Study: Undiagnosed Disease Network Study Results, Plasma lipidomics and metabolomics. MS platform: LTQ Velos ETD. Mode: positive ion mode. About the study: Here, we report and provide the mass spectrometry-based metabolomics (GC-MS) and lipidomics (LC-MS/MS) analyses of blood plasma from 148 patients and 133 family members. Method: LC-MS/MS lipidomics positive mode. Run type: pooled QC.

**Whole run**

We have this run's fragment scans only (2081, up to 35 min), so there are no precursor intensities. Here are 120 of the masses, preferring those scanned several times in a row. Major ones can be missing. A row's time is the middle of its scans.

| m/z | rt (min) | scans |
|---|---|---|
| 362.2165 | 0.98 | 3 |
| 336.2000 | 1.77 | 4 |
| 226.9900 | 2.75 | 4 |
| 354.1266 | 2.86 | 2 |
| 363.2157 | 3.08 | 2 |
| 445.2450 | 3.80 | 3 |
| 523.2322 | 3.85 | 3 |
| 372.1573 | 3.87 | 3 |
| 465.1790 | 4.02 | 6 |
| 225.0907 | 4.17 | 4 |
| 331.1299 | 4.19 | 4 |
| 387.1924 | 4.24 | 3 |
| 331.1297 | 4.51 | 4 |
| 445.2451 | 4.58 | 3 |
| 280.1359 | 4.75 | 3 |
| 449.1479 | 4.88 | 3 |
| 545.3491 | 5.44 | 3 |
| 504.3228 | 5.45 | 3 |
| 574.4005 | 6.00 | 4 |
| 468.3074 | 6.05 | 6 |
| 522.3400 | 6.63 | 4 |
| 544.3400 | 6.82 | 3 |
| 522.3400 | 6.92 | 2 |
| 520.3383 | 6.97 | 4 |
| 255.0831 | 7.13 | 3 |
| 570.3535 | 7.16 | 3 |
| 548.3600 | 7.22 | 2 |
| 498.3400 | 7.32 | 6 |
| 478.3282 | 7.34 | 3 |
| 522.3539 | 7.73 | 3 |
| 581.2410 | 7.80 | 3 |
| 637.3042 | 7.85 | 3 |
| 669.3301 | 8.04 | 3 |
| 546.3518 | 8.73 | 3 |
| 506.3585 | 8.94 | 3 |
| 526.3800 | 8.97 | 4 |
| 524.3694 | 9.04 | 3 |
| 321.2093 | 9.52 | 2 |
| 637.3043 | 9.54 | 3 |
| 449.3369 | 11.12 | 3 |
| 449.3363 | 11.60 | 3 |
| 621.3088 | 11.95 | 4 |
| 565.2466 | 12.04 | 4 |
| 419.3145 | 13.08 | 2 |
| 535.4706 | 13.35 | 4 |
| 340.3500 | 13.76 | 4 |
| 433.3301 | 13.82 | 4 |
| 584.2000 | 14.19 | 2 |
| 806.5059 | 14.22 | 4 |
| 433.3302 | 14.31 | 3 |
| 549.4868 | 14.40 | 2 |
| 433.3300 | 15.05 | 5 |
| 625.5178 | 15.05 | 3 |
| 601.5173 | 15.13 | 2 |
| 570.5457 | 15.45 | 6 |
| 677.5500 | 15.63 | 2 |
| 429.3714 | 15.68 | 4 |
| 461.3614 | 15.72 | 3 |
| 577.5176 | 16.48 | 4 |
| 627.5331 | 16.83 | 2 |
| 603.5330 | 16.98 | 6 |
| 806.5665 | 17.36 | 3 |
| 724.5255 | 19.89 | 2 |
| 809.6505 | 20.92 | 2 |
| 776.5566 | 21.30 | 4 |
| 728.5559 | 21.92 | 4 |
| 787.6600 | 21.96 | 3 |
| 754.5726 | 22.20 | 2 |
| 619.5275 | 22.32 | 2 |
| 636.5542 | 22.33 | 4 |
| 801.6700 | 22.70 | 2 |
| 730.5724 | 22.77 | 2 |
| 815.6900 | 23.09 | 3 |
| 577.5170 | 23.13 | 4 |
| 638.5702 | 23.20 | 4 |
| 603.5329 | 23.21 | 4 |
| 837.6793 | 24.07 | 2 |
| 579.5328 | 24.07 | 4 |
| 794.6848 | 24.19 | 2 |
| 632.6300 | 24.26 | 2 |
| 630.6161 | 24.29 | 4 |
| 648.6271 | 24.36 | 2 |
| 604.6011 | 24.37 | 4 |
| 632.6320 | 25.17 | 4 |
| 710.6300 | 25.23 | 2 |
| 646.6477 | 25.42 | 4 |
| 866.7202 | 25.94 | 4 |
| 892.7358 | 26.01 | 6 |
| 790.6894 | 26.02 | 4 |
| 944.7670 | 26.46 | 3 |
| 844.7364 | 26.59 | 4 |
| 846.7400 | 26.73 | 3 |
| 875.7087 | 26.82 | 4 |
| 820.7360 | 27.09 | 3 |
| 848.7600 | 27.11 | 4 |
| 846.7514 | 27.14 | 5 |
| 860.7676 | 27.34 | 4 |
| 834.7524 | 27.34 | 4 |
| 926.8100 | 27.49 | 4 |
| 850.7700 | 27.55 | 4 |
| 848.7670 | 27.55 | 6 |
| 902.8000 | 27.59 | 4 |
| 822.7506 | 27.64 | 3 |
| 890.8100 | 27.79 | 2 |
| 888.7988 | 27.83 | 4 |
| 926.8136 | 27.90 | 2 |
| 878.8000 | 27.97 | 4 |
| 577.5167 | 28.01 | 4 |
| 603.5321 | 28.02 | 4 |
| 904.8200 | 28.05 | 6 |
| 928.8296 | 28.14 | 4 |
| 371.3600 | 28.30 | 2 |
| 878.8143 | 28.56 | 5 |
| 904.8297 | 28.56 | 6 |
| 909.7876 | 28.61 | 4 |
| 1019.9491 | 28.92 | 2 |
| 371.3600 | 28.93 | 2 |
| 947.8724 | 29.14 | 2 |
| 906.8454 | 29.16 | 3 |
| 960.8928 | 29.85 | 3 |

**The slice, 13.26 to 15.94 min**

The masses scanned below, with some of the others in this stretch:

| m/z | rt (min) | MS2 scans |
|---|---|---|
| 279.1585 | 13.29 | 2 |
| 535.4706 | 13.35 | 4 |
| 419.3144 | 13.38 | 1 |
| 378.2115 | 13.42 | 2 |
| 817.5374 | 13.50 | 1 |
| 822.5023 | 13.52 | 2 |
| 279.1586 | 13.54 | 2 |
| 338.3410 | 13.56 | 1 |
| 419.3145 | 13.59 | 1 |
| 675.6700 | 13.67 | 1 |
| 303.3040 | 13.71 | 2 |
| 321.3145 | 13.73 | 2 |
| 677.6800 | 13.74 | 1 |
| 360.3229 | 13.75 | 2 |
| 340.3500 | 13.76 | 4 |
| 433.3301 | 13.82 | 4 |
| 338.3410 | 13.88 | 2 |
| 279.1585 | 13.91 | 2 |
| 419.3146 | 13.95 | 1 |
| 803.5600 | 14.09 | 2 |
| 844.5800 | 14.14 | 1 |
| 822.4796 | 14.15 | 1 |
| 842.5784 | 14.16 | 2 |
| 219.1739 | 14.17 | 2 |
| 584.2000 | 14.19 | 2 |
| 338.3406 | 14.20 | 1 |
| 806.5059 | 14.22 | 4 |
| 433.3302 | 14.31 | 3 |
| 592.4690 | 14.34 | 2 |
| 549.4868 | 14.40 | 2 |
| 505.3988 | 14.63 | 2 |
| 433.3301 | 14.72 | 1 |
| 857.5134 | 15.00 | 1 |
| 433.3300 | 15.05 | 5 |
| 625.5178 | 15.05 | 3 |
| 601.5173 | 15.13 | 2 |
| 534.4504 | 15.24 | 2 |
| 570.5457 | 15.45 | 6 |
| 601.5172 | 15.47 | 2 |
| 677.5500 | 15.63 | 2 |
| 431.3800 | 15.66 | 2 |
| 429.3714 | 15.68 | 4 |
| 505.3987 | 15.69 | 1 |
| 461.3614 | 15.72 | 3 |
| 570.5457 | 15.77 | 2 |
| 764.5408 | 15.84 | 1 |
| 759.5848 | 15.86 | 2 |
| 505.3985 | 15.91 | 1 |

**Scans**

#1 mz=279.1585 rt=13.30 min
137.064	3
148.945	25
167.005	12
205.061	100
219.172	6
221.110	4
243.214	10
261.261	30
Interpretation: Composition C16H23O4+; not identified further. A better scan would help confirm this. Much of the strong signal is not assigned to this ion.

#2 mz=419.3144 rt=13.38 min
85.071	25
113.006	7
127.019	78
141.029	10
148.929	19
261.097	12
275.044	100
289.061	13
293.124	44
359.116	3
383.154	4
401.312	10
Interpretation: Composition C26H43O4+; not identified further. A better scan would help confirm this. Much of the strong signal is not assigned to this ion.

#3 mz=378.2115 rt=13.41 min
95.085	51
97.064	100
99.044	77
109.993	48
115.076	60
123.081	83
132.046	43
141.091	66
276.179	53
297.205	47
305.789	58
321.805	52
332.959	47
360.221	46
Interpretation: Best ion formula, uncertain: C17H32NO8+. A better scan would help confirm this. Estimated probability 0.73.
Peak assignments: m/z 95.085 C7H11+; m/z 97.064 C6H9O+; m/z 99.044 C5H7O2+; m/z 115.076 C6H11O2+; m/z 123.081 C8H11O+; m/z 141.091 C8H13O2+

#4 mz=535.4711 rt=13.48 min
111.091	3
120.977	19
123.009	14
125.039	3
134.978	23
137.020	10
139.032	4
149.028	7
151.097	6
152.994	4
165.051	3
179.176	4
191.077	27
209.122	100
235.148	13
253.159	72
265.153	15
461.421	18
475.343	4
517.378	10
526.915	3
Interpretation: Composition C34H63O4+; not identified further. A better scan would help confirm this.

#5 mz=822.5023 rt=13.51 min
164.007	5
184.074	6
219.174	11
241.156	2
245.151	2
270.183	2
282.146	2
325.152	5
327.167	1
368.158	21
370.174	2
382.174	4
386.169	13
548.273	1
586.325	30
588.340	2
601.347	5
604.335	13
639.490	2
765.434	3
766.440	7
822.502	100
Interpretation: Ion C48H69N3NaO7+, likely [M+Na]+ of C48H69N3O7; structure open. Estimated probability 0.89.
Peak assignments: m/z 164.007 C4H3N3NaO3+; m/z 219.174 C15H23O+; m/z 241.156 C15H22NaO+; m/z 245.151 C14H22NaO2+; m/z 270.183 C16H25NNaO+; m/z 282.146 C16H21NNaO2+; m/z 325.152 C17H22N2NaO3+; m/z 368.158 C18H23N3NaO4+; m/z 370.174 C18H25N3NaO4+; m/z 382.174 C19H25N3NaO4+; m/z 386.169 C18H25N3NaO5+; m/z 548.273 C29H39N3NaO6+; m/z 586.325 C33H45N3NaO5+; m/z 588.340 C33H47N3NaO5+; m/z 601.347 C34H48N3NaO5+•; m/z 604.335 C33H47N3NaO6+; m/z 766.440 C44H61N3NaO7+ (C4H8 lost); m/z 822.502 C48H69N3NaO7+ precursor
Structure candidates for C48H69N3O7 [M+Na]+, most likely first: CC(C)(C)c1cc(Cn2c(=O)n(Cc3cc(C(C)(C)C)c(O)c(C(C)(C)C)c3)c(=O)n(Cc3cc(C(C)(C)C)c(O)c(C(C)(C)CO)c3)c2=O)cc(C(C)(C)C)c1O (in silico): 7%; CC(C)(C)c1cc(Cn2c(=O)n(Cc3cc(C(C)(C)C)c(O)c(C(C)(C)C)c3)c(=O)n(C(O)c3cc(C(C)(C)C)c(O)c(C(C)(C)C)c3)c2=O)cc(C(C)(C)C)c1O (in silico): 4%; CC(C)(C)c1cc(Cn2c(=O)n(Cc3cc(C(C)(C)C)c(O)c(C(C)(C)C)c3)c(=O)n(Cc3cc(C(C)(C)C)c(O)c(C(C)(C)C)c3O)c2=O)cc(C(C)(C)C)c1O (in silico): 4%; other: 85%

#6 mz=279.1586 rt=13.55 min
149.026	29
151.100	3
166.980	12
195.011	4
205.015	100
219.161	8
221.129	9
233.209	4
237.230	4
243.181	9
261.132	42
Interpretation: Composition C16H23O4+; not identified further. A better scan would help confirm this. Much of the strong signal is not assigned to this ion.

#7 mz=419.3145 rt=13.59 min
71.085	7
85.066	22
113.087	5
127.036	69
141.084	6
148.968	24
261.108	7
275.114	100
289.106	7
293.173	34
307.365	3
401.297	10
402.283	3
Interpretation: Composition C26H43O4+; not identified further. A better scan would help confirm this. Much of the strong signal is not assigned to this ion.

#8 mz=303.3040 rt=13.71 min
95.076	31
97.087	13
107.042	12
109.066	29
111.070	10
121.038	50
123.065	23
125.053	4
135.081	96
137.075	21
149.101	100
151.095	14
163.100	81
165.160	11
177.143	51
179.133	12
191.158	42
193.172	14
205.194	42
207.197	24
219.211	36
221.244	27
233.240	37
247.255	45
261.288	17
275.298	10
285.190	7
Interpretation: Composition C22H39+; not identified further. A better scan would help confirm this. Much of the strong signal is not assigned to this ion.

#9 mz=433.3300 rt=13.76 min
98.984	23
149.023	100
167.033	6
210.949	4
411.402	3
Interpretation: Best ion formula, uncertain: C27H45O4+. Estimated probability 0.58.
Peak assignments: m/z 149.023 C8H5O3+; m/z 167.033 C8H7O4+
Structure candidates for C27H44O4 [M+H]+, most likely first: 2-O-decyl 1-O-nonyl benzene-1,2-dicarboxylate, CCCCCCCCCCOC(=O)c1ccccc1C(=O)OCCCCCCCCC: 16%; other: 84%

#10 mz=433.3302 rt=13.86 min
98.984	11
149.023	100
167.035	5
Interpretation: Best ion formula, uncertain: C27H45O4+. Estimated probability 0.87.
Peak assignments: m/z 149.023 C8H5O3+; m/z 167.035 C8H7O4+

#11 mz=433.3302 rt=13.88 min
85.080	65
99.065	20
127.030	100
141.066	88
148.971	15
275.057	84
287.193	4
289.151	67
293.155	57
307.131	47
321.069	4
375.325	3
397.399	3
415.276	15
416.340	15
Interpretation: Best ion formula, uncertain: C27H45O4+. A better scan would help confirm this. Much of the strong signal is not assigned to this ion.

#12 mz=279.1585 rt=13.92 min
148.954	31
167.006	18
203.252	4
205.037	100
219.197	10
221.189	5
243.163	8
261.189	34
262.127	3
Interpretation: Composition C16H23O4+; not identified further. A better scan would help confirm this. Much of the strong signal is not assigned to this ion.

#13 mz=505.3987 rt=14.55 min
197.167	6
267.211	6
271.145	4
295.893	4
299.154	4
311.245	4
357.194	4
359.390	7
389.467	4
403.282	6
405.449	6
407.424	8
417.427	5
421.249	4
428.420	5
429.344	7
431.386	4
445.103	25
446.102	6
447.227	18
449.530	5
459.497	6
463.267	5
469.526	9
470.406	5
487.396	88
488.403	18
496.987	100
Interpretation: Best ion formula, uncertain: C30H53N2O4+. Much of the strong signal is not assigned to this ion.

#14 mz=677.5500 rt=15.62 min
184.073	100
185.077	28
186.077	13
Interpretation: Best ion formula, uncertain: C37H76N2O6P+. What was isolated is the M+2 isotope of that ion. Estimated probability 0.53.

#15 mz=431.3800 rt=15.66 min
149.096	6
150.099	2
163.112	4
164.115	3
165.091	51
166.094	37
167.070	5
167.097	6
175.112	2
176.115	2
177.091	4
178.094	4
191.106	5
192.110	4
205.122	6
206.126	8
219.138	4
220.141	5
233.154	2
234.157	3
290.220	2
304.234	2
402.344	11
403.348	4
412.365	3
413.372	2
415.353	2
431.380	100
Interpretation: Fragments with one fitting formula: 167.070 C9H11O3+, 165.091 C10H13O2+, 163.112 C11H15O+, 149.096 C10H13O+. No confident formula. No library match.

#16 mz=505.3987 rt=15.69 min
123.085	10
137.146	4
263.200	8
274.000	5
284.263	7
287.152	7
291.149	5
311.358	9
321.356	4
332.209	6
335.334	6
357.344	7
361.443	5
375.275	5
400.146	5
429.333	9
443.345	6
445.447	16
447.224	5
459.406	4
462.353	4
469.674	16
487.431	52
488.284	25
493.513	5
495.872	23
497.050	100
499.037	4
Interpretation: Best ion formula, uncertain: C30H53N2O4+. A better scan would help confirm this. Much of the strong signal is not assigned to this ion.

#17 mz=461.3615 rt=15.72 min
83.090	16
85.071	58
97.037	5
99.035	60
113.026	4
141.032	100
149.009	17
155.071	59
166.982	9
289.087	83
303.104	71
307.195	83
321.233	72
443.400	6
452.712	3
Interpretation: Composition C29H49O4+; not identified further. A better scan would help confirm this. Much of the strong signal is not assigned to this ion.

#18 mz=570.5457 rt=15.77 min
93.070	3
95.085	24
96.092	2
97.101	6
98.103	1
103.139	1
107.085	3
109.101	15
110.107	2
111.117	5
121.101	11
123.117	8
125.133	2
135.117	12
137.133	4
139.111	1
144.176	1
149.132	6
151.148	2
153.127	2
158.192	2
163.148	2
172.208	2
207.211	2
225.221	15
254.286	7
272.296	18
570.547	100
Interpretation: Fragments with one fitting formula: 163.148 C12H19+, 153.127 C10H17O+, 151.148 C11H19+, 149.132 C11H17+, 137.133 C10H17+, 135.117 C10H15+, 125.133 C9H17+, 123.117 C9H15+, 121.101 C9H13+, 111.117 C8H15+, 109.101 C8H13+, 107.085 C8H11+, 97.101 C7H13+, 95.085 C7H11+, 93.070 C7H9+. No confident formula. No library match.

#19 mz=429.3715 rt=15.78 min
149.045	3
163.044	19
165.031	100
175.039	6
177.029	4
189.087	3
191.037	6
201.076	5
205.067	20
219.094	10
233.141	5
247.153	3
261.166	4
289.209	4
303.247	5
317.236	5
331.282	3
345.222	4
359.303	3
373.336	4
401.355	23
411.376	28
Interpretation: Best ion formula, uncertain: C29H49O2+. A better scan would help confirm this. Much of the strong signal is not assigned to this ion.

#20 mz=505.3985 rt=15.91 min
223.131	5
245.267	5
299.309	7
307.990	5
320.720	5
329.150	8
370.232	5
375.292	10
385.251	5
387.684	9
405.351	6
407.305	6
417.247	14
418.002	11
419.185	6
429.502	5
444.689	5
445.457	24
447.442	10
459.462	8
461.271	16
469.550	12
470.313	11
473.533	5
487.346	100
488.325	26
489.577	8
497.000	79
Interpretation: Best ion formula, uncertain: C30H53N2O4+. A better scan would help confirm this. Much of the strong signal is not assigned to this ion.

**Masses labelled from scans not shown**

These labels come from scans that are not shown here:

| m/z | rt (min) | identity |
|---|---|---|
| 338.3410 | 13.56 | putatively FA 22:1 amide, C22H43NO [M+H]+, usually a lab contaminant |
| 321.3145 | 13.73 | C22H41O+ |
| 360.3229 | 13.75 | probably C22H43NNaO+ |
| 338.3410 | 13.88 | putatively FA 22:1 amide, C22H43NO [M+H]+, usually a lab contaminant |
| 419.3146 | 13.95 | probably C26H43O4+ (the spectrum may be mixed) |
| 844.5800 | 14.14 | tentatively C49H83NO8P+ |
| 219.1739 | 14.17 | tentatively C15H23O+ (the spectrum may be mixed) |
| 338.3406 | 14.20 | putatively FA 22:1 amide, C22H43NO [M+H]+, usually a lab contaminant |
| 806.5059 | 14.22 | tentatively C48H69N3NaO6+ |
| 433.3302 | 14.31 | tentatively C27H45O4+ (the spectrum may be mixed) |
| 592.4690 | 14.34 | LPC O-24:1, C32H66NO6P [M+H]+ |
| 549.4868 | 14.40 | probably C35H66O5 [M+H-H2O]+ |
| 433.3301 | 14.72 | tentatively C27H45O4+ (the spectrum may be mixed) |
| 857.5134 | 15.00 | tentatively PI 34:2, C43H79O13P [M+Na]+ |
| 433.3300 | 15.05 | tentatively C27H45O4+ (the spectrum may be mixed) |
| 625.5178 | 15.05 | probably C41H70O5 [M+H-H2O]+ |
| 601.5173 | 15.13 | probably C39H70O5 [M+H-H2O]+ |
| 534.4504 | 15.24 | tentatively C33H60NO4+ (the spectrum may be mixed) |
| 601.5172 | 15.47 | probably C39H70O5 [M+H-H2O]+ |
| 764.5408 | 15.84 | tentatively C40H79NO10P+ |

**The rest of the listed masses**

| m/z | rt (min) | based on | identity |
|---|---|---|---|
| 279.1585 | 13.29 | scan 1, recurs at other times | probably C16H23O4+ (the spectrum may be mixed) (perhaps background, or a peak's tail) |
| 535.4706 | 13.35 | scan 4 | probably C34H63O4+ |
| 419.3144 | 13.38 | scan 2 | probably C26H43O4+ (the spectrum may be mixed) |
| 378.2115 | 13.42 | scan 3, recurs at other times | tentatively C17H32NO8+ (perhaps background, or a peak's tail) |
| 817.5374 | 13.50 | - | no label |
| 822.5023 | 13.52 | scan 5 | probably C48H69N3O7 [M+Na]+ |
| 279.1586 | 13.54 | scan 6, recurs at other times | probably C16H23O4+ (the spectrum may be mixed) (perhaps background, or a peak's tail) |
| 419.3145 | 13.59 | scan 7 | probably C26H43O4+ (the spectrum may be mixed) |
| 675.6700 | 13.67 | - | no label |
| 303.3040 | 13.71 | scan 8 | probably C22H39+ (the spectrum may be mixed) |
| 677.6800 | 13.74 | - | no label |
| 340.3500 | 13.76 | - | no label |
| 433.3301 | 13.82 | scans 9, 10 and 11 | tentatively C27H45O4+ |
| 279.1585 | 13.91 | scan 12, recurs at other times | probably C16H23O4+ (the spectrum may be mixed) (perhaps background, or a peak's tail) |
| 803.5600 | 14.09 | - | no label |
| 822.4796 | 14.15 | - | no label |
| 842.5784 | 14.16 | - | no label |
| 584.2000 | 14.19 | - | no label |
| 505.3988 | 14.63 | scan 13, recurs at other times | tentatively C30H53N2O4+ (the spectrum may be mixed) (perhaps background, or a peak's tail) |
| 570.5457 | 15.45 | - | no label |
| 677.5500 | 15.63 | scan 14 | perhaps an isotope peak of C37H76N2O6P+ |
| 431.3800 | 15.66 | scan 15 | no label |
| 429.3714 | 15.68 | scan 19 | tentatively C29H49O2+ (the spectrum may be mixed) |
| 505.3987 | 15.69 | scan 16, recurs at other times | tentatively C30H53N2O4+ (the spectrum may be mixed) (perhaps background, or a peak's tail) |
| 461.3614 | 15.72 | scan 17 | probably C29H49O4+ (the spectrum may be mixed) |
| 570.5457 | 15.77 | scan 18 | no label |
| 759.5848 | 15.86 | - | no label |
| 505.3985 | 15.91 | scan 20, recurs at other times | tentatively C30H53N2O4+ (the spectrum may be mixed) (perhaps background, or a peak's tail) |